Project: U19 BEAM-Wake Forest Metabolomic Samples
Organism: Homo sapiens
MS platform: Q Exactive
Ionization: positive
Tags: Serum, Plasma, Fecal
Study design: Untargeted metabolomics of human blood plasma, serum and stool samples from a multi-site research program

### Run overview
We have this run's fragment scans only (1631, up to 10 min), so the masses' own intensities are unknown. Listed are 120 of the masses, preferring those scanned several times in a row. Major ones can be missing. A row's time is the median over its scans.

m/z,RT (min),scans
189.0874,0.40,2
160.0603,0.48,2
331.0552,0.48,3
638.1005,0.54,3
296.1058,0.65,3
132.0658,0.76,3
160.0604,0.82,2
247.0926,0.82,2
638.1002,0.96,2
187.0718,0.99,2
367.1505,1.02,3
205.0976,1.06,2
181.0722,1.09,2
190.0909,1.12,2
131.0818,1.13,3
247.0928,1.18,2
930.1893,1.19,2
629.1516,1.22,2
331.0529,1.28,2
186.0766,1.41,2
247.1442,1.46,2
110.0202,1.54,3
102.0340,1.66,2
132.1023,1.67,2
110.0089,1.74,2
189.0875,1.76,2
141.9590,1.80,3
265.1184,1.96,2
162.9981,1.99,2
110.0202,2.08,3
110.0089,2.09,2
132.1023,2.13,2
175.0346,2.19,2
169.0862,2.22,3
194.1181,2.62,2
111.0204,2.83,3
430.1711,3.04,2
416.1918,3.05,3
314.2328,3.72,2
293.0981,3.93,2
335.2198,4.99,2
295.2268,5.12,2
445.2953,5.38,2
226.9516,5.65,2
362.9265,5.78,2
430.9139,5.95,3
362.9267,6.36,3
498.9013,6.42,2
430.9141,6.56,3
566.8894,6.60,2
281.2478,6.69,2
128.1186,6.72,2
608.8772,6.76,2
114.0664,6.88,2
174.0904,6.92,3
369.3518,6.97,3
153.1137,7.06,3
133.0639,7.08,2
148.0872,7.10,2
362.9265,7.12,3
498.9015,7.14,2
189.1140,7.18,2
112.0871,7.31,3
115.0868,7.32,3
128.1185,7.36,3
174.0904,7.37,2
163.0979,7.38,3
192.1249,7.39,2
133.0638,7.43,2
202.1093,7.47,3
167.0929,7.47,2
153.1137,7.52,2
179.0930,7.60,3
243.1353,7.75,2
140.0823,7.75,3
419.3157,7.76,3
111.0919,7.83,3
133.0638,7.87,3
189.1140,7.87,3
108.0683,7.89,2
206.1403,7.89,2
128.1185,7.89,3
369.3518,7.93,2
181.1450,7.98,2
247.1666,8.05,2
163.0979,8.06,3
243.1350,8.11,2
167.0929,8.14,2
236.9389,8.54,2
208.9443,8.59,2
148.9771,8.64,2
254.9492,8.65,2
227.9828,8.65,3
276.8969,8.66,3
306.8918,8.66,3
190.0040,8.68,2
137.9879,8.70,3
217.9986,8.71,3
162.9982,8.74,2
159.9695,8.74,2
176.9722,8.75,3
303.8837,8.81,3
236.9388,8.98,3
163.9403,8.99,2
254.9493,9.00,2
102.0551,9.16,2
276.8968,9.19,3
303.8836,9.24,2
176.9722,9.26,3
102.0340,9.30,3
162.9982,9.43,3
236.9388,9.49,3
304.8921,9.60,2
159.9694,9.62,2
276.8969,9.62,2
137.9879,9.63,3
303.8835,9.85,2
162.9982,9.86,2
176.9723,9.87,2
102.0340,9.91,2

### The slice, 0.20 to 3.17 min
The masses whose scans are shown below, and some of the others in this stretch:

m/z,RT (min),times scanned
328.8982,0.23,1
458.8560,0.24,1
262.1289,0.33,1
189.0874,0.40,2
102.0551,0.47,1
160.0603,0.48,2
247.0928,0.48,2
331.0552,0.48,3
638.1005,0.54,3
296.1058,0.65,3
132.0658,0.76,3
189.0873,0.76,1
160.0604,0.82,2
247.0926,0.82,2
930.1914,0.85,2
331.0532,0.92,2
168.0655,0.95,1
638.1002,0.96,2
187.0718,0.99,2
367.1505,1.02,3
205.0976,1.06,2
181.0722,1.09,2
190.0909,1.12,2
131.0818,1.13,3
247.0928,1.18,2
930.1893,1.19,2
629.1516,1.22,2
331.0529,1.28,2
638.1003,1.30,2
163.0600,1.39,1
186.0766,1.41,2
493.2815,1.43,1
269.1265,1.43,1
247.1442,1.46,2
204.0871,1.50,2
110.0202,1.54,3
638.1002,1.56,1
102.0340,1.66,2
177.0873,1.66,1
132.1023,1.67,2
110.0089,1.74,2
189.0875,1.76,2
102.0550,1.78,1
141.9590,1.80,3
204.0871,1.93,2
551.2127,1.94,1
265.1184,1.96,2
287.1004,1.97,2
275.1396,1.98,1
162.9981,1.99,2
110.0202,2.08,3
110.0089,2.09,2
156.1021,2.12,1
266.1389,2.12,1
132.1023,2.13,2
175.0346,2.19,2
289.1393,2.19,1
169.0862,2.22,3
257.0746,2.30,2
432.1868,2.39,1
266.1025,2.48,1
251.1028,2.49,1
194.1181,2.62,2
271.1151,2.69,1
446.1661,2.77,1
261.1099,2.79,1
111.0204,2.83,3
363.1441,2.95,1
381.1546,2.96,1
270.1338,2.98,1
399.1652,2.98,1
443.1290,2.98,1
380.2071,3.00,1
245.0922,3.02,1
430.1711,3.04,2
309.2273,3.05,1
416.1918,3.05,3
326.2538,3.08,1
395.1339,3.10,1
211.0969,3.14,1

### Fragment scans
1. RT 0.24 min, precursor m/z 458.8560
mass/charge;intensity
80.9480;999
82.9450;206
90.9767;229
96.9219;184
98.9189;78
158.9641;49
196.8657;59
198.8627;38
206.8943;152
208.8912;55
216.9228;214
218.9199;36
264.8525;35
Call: Reads as inorganic or metal-containing ion. Estimated probability 0.80.

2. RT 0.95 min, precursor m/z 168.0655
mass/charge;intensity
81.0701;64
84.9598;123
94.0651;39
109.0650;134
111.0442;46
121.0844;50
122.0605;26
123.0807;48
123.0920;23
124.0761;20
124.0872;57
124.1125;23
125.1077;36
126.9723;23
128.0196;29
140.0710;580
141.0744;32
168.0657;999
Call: C8H10NO3+; most likely C8H9NO3 as [M+H]+. No structure assigned. Estimated probability 0.71.
Assigned peaks:
  m/z 168.0657 precursor
  m/z 140.0710 C7H10NO2+ loss of CO
  m/z 122.0605 C7H8NO+ loss of CH2O2
  m/z 111.0442 C6H7O2+ loss of C2H3NO
  m/z 109.0650 C7H9O+ loss of CHNO2
  m/z 94.0651 C6H8N+ loss of C2H2O3
  m/z 81.0701 C6H9+ loss of C2HNO3

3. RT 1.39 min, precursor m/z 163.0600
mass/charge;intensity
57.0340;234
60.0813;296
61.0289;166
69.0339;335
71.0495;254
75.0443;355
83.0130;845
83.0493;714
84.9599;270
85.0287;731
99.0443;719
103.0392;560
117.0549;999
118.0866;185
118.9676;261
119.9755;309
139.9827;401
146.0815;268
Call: Composition C6H11O5+; not identified further. Estimated probability 0.99.
Assigned peaks:
  m/z 117.0549 C5H9O3+ loss of CH2O2
  m/z 103.0392 C4H7O3+ loss of C2H4O2
  m/z 99.0443 C5H7O2+ loss of CH2O2 + H2O
  m/z 85.0287 C4H5O2+ loss of C2H6O3
  m/z 83.0493 C5H7O+ loss of CH4O4
  m/z 83.0130 C4H3O2+
  m/z 75.0443 C3H7O2+ loss of C3H4O3
  m/z 71.0495 C4H7O+ loss of C2H4O4
  m/z 69.0339 C4H5O+ loss of C2H6O4
  m/z 61.0289 C2H5O2+
  m/z 57.0340 C3H5O+

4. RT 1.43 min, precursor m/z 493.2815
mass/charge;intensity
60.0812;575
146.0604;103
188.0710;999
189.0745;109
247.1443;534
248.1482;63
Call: Composition C28H37N4O4+; not identified further. Estimated probability 0.97.
Assigned peaks:
  m/z 247.1443 C14H19N2O2+
  m/z 188.0710 C11H10NO2+
  m/z 146.0604 C9H8NO+
  m/z 60.0812 C3H10N+

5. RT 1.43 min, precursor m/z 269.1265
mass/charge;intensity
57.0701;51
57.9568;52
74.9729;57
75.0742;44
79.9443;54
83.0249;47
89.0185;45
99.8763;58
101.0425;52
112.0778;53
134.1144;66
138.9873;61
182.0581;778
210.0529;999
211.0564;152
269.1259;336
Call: Ion formula probably C14H18N2NaO2+. This scan alone may not settle the call. Estimated probability 0.72.
Assigned peaks:
  m/z 269.1259 precursor
  m/z 210.0529 C11H9NNaO2+ loss of C3H9N
  m/z 182.0581 C10H9NNaO+ loss of C4H9NO
  m/z 83.0249 C3H3N2O+
  m/z 57.0701 C4H9+

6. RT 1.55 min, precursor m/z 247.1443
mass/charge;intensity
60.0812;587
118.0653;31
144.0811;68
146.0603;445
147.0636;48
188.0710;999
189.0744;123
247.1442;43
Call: Level 2: Hypaphorine | C14H18N2O2 | [M+H]+ | C[N+](C)(C)C(Cc1c[nH]c2ccccc12)C(=O)[O-] No standard was run, so an isomer is possible. Belongs to Organic acids and derivatives > Carboxylic acids and derivatives.
Assigned peaks:
  m/z 247.1442 precursor
  m/z 188.0710 C11H10NO2+ loss of C3H9N
  m/z 146.0603 C9H8NO+
  m/z 144.0811 C10H10N+
  m/z 118.0653 C8H8N+ from *c1c[nH]c2ccccc12
  m/z 60.0812 C3H10N+ protonated trimethylamine

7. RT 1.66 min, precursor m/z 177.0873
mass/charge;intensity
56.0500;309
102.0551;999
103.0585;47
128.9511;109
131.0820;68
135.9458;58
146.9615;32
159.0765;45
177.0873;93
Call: Composition C6H13N2O4+; not identified further. Another ion of the same compound would help confirm this. Estimated probability 0.94.
Assigned peaks:
  m/z 177.0873 precursor
  m/z 159.0765 C6H11N2O3+ loss of H2O
  m/z 131.0820 C5H11N2O2+ loss of CH2O2
  m/z 102.0551 C4H8NO2+ loss of C2H5NO2
  m/z 56.0500 C3H6N+

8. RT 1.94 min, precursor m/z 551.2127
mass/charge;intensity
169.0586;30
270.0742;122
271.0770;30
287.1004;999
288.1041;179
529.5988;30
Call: Composition C26H32N4NaO8+; not identified further. Estimated probability 0.99. Class: Carboxylic acids and derivatives.
Assigned peaks:
  m/z 287.1004 C13H16N2NaO4+
  m/z 270.0742 C13H13NNaO4+

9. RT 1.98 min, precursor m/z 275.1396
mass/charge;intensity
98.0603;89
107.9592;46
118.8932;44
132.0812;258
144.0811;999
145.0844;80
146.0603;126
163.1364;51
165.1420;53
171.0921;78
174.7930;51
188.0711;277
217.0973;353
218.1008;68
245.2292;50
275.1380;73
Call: C15H19N2O3+; most likely C15H18N2O3 as [M+H]+. No structure assigned. Estimated probability 0.97. Class: Carboxylic acids and derivatives.
Assigned peaks:
  m/z 275.1380 precursor
  m/z 217.0973 C12H13N2O2+ loss of C3H6O
  m/z 188.0711 C11H10NO2+ loss of C4H9NO
  m/z 171.0921 C11H11N2+
  m/z 146.0603 C9H8NO+
  m/z 144.0811 C10H10N+
  m/z 132.0812 C9H10N+
  m/z 98.0603 C5H8NO+
Possible structures for C15H18N2O3 [M+H]+ (probability):
  0.21 CC(=O)CCNC(Cc1c[nH]c2ccccc12)C(=O)O (in silico)
  0.79 other

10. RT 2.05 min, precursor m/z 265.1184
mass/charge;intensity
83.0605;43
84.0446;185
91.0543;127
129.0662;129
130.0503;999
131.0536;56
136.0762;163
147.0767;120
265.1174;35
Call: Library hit: Phenylacetylglutamine; C13H16N2O4; [M+H]+; NC(=O)CCC(NC(=O)Cc1ccccc1)C(=O)O. Compound class: Organic acids and derivatives > Carboxylic acids and derivatives.
Assigned peaks:
  m/z 265.1174 precursor
  m/z 147.0767 C5H11N2O3+ from *NC(CCC(N)=O)C(=O)O
  m/z 136.0762 C8H10NO+ from *NC(=O)Cc1ccccc1
  m/z 130.0503 C5H8NO3+ from *C(CCC(N)=O)C(=O)O
  m/z 129.0662 C5H9N2O2+
  m/z 91.0543 C7H7+ benzyl/tropylium
  m/z 84.0446 C4H6NO+
  m/z 83.0605 C4H7N2+

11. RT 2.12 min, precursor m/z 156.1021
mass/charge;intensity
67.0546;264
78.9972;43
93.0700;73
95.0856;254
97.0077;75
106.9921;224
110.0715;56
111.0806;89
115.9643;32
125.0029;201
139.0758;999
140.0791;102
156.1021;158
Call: Composition C8H14NO2+; not identified further. Estimated probability 0.98.
Assigned peaks:
  m/z 156.1021 precursor
  m/z 139.0758 C8H11O2+ loss of NH3
  m/z 111.0806 C7H11O+ loss of CH3NO
  m/z 95.0856 C7H11+ loss of CH3NO2
  m/z 93.0700 C7H9+ loss of CH5NO2
  m/z 67.0546 C5H7+ loss of C3H7NO2

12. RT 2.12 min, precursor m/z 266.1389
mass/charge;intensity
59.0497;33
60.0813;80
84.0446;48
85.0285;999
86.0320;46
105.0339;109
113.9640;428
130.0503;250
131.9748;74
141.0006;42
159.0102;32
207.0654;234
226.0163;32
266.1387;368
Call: Composition C14H20NO4+; not identified further. Estimated probability 0.99.
Assigned peaks:
  m/z 266.1387 precursor
  m/z 207.0654 C11H11O4+ loss of C3H9N
  m/z 130.0503 C5H8NO3+
  m/z 105.0339 C7H5O+
  m/z 85.0285 C4H5O2+
  m/z 84.0446 C4H6NO+
  m/z 60.0813 C3H10N+

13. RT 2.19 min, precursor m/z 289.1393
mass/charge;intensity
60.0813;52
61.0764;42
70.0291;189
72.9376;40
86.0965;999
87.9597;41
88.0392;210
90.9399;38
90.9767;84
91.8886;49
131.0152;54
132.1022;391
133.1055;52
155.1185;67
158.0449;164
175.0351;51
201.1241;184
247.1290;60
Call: C12H21N2O6+; most likely C12H20N2O6 as [M+H]+. No structure assigned. Estimated probability 0.97. Class: Carboxylic acids and derivatives.
Assigned peaks:
  m/z 247.1290 C10H19N2O5+ loss of C2H2O
  m/z 201.1241 C9H17N2O3+ loss of C3H4O3
  m/z 175.0351 C5H7N2O5+
  m/z 158.0449 C6H8NO4+
  m/z 155.1185 C8H15N2O+
  m/z 132.1022 C6H14NO2+
  m/z 88.0392 C3H6NO2+
  m/z 86.0965 C5H12N+
  m/z 70.0291 C3H4NO+
  m/z 61.0764 C2H9N2+
  m/z 60.0813 C3H10N+

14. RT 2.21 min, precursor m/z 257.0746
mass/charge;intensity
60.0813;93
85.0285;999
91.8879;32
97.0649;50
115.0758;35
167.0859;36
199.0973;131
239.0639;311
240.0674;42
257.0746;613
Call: Ion formula probably C8H14N2NaO6+. May be an in-source fragment. Estimated probability 0.90.
Assigned peaks:
  m/z 257.0746 precursor
  m/z 239.0639 C8H12N2NaO5+ loss of H2O
  m/z 97.0649 C6H9O+
  m/z 85.0285 C4H5O2+
  m/z 60.0813 C3H10N+

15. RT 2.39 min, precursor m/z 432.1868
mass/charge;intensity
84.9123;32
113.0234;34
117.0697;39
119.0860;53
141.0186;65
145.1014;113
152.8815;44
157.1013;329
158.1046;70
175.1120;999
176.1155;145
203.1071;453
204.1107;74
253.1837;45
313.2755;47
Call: C19H30NO10+; most likely C19H26O10 as [M+NH4]+. No structure assigned. Estimated probability 0.93.
Assigned peaks:
  m/z 203.1071 C13H15O2+
  m/z 175.1120 C12H15O+
  m/z 157.1013 C12H13+
  m/z 145.1014 C11H13+
  m/z 141.0186 C6H5O4+
  m/z 119.0860 C9H11+

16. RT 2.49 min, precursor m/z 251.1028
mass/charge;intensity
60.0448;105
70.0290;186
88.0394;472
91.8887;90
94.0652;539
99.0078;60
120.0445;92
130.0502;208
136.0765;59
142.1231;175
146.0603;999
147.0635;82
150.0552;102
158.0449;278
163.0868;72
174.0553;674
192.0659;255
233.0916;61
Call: C12H14N2O4, [M+H]+, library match (level 2). SMILES CC(=O)NC(CC(=O)c1ccccc1N)C(=O)O.
Assigned peaks:
  m/z 233.0916 C12H13N2O3+ loss of H2O
  m/z 192.0659 C10H10NO3+ from *C(CC(=O)c1ccccc1N)C(=O)O
  m/z 174.0553 C10H8NO2+ loss of C2H7NO2
  m/z 163.0868 C9H11N2O+ loss of C3H4O3
  m/z 158.0449 C6H8NO4+ from *C(=O)CC(NC(C)=O)C(=O)O
  m/z 150.0552 C8H8NO2+
  m/z 146.0603 C9H8NO+
  m/z 136.0765 C8H10NO+ from *CC(=O)c1ccccc1N
  m/z 130.0502 C5H8NO3+ from *CC(NC(C)=O)C(=O)O
  m/z 120.0445 C7H6NO+ from *C(=O)c1ccccc1N
  m/z 99.0078 C4H3O3+
  m/z 94.0652 C6H8N+ from *c1ccccc1N
  m/z 88.0394 C3H6NO2+
  m/z 70.0290 C3H4NO+
  m/z 60.0448 C2H6NO+

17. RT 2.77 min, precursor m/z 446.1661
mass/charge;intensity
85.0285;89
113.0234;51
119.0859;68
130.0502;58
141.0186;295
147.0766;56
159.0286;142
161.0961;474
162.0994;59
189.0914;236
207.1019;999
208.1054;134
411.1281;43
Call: C19H28NO11+; most likely C19H24O11 as [M+NH4]+. No structure assigned. Estimated probability 0.93.
Assigned peaks:
  m/z 411.1281 C19H23O10+ loss of H2O + NH3
  m/z 207.1019 C12H15O3+
  m/z 189.0914 C12H13O2+
  m/z 161.0961 C11H13O+
  m/z 159.0286 C6H7O5+
  m/z 141.0186 C6H5O4+
  m/z 119.0859 C9H11+
  m/z 113.0234 C5H5O3+
  m/z 85.0285 C4H5O2+

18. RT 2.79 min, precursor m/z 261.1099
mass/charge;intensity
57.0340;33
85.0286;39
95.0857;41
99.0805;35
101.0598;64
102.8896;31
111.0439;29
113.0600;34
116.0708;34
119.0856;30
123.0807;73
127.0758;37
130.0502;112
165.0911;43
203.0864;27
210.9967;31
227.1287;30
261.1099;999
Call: C13H18NaO4+; most likely C13H18O4 as [M+Na]+. No structure assigned. Another ion of the same compound would help confirm this. Estimated probability 0.90.
Assigned peaks:
  m/z 261.1099 precursor
  m/z 165.0911 C10H13O2+ loss of C3H5NaO2
  m/z 127.0758 C7H11O2+
  m/z 123.0807 C8H11O+
  m/z 119.0856 C9H11+
  m/z 113.0600 C6H9O2+
  m/z 111.0439 C6H7O2+
  m/z 101.0598 C5H9O2+
  m/z 99.0805 C6H11O+
  m/z 95.0857 C7H11+
  m/z 85.0286 C4H5O2+
  m/z 57.0340 C3H5O+

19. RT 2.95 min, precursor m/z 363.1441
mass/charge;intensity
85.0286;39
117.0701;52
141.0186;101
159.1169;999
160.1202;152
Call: Composition C19H23O7+; not identified further. Estimated probability 0.98.
Assigned peaks:
  m/z 159.1169 C12H15+
  m/z 141.0186 C6H5O4+
  m/z 117.0701 C9H9+

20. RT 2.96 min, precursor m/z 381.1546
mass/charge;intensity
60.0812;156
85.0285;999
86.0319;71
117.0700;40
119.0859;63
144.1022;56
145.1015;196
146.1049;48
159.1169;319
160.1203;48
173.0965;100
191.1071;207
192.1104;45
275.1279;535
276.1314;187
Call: Composition C19H25O8+; not identified further. Another ion of the same compound would help confirm this. Estimated probability 0.96.
Assigned peaks:
  m/z 275.1279 C16H19O4+
  m/z 191.1071 C12H15O2+
  m/z 173.0965 C12H13O+
  m/z 159.1169 C12H15+
  m/z 145.1015 C11H13+
  m/z 119.0859 C9H11+
  m/z 85.0285 C4H5O2+

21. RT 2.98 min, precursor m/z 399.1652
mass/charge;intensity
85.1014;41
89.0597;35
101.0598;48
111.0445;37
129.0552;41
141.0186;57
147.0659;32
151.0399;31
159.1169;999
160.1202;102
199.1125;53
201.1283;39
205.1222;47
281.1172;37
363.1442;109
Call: C19H27O9+; most likely C19H26O9 as [M+H]+. No structure assigned. Estimated probability 0.94.
Assigned peaks:
  m/z 363.1442 C19H23O7+ loss of 2 H2O
  m/z 205.1222 C13H17O2+
  m/z 199.1125 C14H15O+
  m/z 159.1169 C12H15+
  m/z 141.0186 C6H5O4+
  m/z 129.0552 C6H9O3+
  m/z 101.0598 C5H9O2+
  m/z 85.1014 C6H13+

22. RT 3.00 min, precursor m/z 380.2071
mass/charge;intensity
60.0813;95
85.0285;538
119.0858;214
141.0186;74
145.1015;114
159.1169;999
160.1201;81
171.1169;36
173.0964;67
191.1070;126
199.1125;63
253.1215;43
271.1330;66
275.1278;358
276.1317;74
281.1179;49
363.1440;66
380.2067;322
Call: Ion formula probably C20H30NO6+. Estimated probability 0.75.
Assigned peaks:
  m/z 380.2067 precursor
  m/z 281.1179 C18H17O3+
  m/z 275.1278 C16H19O4+
  m/z 271.1330 C17H19O3+
  m/z 199.1125 C14H15O+
  m/z 191.1070 C12H15O2+
  m/z 173.0964 C12H13O+
  m/z 159.1169 C12H15+
  m/z 145.1015 C11H13+
  m/z 141.0186 C6H5O4+
  m/z 119.0858 C9H11+
  m/z 85.0285 C4H5O2+
  m/z 60.0813 C3H10N+

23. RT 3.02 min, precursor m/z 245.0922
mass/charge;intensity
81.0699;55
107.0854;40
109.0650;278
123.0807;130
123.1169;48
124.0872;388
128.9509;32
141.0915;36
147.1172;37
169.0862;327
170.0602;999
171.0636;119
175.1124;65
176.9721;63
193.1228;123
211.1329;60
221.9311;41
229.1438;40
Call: C13H13N2O3+; most likely C13H12N2O3 as [M+H]+. No structure assigned. Estimated probability 0.96. Class: Carboxylic acids and derivatives.
Assigned peaks:
  m/z 170.0602 C11H8NO+ loss of C2H5NO2
  m/z 109.0650 C7H9O+
  m/z 81.0699 C6H9+
Possible structures for C13H12N2O3 [M+H]+ (probability):
  0.18 Indolyl-3-acryloylglycine, O=C(O)CNC(=O)C=Cc1c[nH]c2ccccc12
  0.17 2-[3-(1H-indol-2-yl)prop-2-enoylamino]acetic acid, O=C(O)CNC(=O)C=Cc1cc2ccccc2[nH]1
  0.65 other

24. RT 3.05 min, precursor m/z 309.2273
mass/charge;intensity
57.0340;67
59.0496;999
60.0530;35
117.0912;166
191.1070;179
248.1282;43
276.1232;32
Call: C15H33O6+; most likely C15H32O6 as [M+H]+. No structure assigned. Estimated probability 0.97. Class: Organooxygen compounds.
Assigned peaks:
  m/z 117.0912 C6H13O2+
  m/z 59.0496 C3H7O+
  m/z 57.0340 C3H5O+
Possible structures for C15H32O6 [M+H]+ (probability):
  0.28 PPG (5), CC(O)COC(C)COC(C)COC(C)COC(C)CO
  0.08 CC(O)COCC(C)OC(C)COCC(C)OC(C)CO
  0.04 CC(O)COC(C)COCC(C)OCC(C)OCC(C)O
  0.03 OCCCOCCCOCCCOCCCOCCCO
  0.57 other

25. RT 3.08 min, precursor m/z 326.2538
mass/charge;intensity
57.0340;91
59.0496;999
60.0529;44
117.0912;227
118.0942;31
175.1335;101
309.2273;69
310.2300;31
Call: Elutes with scan 24, and together they fit one molecule, C15H32O6, as [M+H]+ there and [M+NH4]+ here. Likely PPG (5), CC(O)COC(C)COC(C)COC(C)COC(C)CO (C15H32O6, [M+NH4]+). Estimated probability 0.70. Class: Organooxygen compounds.
Assigned peaks:
  m/z 309.2273 C15H33O6+ loss of NH3
  m/z 175.1335 C9H19O3+
  m/z 117.0912 C6H13O2+
  m/z 59.0496 C3H7O+
  m/z 57.0340 C3H5O+
Possible structures for C15H32O6 [M+NH4]+ (probability):
  0.70 PPG (5), CC(O)COC(C)COC(C)COC(C)COC(C)CO
  0.09 OCCCOCCCOCCCOCCCOCCCO
  0.03 CC(O)COCC(C)OC(C)COCC(C)OC(C)CO
  0.18 other

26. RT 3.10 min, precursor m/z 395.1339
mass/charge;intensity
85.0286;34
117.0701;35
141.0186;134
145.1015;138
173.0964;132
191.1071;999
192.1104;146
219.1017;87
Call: Composition C19H23O9+; not identified further. Estimated probability 0.92.
Assigned peaks:
  m/z 219.1017 C13H15O3+
  m/z 191.1071 C12H15O2+
  m/z 173.0964 C12H13O+
  m/z 145.1015 C11H13+
  m/z 141.0186 C6H5O4+
Possible structures for C19H24O10 [M+H-H2O]+ (probability):
  0.30 CC(Cc1ccc(C(C)C(=O)OC2OC(C(=O)O)C(O)C(O)C2O)cc1)C(=O)O
  0.70 other

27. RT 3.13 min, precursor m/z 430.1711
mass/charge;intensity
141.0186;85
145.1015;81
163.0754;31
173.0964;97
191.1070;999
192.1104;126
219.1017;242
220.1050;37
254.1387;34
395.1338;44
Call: C19H28NO10+; most likely C19H24O10 as [M+NH4]+. No structure assigned. Estimated probability 0.97.
Assigned peaks:
  m/z 395.1338 C19H23O9+ loss of H2O + NH3
  m/z 219.1017 C13H15O3+
  m/z 191.1070 C12H15O2+
  m/z 173.0964 C12H13O+
  m/z 145.1015 C11H13+
  m/z 141.0186 C6H5O4+
Possible structures for C19H24O10 [M+NH4]+ (probability):
  0.14 CC(Cc1ccc(C(C)C(=O)OC2OC(C(=O)O)C(O)C(O)C2O)cc1)C(=O)O
  0.04 CC(Cc1ccc(C(C)C(=O)O)cc1)C(=O)OC1OC(C(=O)O)C(O)C(O)C1O (in silico)
  0.82 other

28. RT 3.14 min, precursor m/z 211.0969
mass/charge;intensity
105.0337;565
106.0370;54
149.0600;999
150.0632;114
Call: C11H15O4+; most likely C11H14O4 as [M+H]+. No structure assigned. Estimated probability 1.00. Class: Benzene and substituted derivatives.
Assigned peaks:
  m/z 149.0600 C9H9O2+ loss of C2H6O2
  m/z 105.0337 C7H5O+
Possible structures for C11H14O4 [M+H]+ (probability):
  0.60 2-(2-Hydroxyethoxy)ethyl benzoate, O=C(OCCOCCO)c1ccccc1
  0.40 other

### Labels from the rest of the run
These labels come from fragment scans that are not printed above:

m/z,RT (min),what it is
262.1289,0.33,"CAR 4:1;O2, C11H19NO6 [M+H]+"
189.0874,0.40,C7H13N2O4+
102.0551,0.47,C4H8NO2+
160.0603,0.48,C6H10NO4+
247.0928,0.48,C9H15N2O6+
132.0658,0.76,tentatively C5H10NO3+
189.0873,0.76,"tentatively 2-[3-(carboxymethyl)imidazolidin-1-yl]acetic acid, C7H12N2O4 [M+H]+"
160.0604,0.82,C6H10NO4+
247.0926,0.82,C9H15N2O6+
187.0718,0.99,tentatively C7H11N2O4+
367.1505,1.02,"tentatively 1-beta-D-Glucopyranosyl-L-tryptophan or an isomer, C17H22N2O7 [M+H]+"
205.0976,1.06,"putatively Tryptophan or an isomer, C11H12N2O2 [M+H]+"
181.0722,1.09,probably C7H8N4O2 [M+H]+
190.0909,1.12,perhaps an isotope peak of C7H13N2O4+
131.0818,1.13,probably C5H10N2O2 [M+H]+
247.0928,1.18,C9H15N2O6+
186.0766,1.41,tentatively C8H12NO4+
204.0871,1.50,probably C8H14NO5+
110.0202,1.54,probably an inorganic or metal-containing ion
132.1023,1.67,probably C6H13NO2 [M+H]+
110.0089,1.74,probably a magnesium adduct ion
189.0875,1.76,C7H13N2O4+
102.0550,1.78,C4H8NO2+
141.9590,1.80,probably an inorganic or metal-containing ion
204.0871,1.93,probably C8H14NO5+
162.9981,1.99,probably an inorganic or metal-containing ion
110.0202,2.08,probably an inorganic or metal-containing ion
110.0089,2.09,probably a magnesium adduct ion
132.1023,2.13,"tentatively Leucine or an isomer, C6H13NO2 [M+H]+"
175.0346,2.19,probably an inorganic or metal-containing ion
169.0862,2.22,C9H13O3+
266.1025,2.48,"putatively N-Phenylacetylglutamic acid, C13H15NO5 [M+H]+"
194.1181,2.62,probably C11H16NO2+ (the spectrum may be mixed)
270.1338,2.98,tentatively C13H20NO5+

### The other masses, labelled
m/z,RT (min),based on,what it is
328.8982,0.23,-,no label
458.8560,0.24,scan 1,probably an inorganic or metal-containing ion
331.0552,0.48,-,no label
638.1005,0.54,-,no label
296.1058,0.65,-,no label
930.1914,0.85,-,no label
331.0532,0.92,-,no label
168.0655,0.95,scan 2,probably C8H9NO3 [M+H]+
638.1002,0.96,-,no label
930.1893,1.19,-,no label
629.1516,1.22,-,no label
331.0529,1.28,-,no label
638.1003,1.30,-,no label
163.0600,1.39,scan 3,C6H11O5+
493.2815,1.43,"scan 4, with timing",probably [2M+H]+ of the molecule that gives 247.1442 (putatively Hypaphorine)
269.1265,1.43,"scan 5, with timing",probably [M+Na]+ of the molecule that gives 247.1442 (putatively Hypaphorine)
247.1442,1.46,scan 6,"putatively Hypaphorine, C14H18N2O2 [M+H]+"
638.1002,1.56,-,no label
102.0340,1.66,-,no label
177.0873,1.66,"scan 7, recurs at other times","probably C6H13N2O4+ (perhaps background, or a peak's tail)"
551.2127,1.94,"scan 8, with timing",probably [2M+Na]+ of the molecule that gives 265.1184 (putatively Phenylacetylglutamine)
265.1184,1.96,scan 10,"putatively Phenylacetylglutamine, C13H16N2O4 [M+H]+"
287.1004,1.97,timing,probably [M+Na]+ of the molecule that gives 265.1184 (putatively Phenylacetylglutamine)
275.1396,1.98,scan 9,probably C15H18N2O3 [M+H]+
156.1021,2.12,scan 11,C8H14NO2+
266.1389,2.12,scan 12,C14H20NO4+
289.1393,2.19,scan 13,probably C12H20N2O6 [M+H]+
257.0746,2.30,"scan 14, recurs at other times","tentatively C8H14N2NaO6+ (perhaps background, or a peak's tail)"
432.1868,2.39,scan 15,probably C19H26O10 [M+NH4]+
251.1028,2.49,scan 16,"putatively CC(=O)NC(CC(=O)c1ccccc1N)C(=O)O, C12H14N2O4 [M+H]+"
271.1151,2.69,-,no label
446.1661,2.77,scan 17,probably C19H24O11 [M+NH4]+
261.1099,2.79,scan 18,probably C13H18O4 [M+Na]+
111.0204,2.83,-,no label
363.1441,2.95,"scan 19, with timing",probably [M+H-2H2O]+ of the molecule that gives 399.1652 (C19H26O9)
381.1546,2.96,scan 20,probably C19H25O8+
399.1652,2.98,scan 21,probably C19H26O9 [M+H]+
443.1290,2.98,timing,probably [M+2Na-H]+ of the molecule that gives 399.1652 (C19H26O9)
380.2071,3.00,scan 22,tentatively C20H30NO6+
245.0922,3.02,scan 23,probably C13H12N2O3 [M+H]+
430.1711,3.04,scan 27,probably C19H24O10 [M+NH4]+
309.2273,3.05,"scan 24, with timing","probably [M+H]+ of the molecule that gives 326.2538 (likely PPG (5)), usually a lab contaminant"
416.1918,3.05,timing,probably [M+NH4]+ of the molecule that gives 399.1652 (C19H26O9)
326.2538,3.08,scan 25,"likely PPG (5), C15H32O6 [M+NH4]+, usually a lab contaminant"
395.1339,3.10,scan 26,C19H23O9+
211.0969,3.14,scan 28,probably C11H14O4 [M+H]+

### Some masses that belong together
- At 1.46 min, 3 masses probably come from one molecule, putatively Hypaphorine (C14H18N2O2): 247.1442 [M+H]+, 269.1265 [M+Na]+ and 493.2815 [2M+H]+.
- At 1.96 min, 3 masses probably come from one molecule, putatively Phenylacetylglutamine (C13H16N2O4): 265.1184 [M+H]+, 287.1004 [M+Na]+ and 551.2127 [2M+Na]+.
- At 2.98 min, 4 masses probably come from one molecule, C19H26O9: 399.1652 [M+H]+, 416.1918 [M+NH4]+, 363.1441 [M+H-2H2O]+ and 443.1290 [M+2Na-H]+.
- At 3.08 min, 2 masses probably come from one molecule, likely PPG (5) (C15H32O6), usually a lab contaminant: 326.2538 [M+NH4]+ and 309.2273 [M+H]+.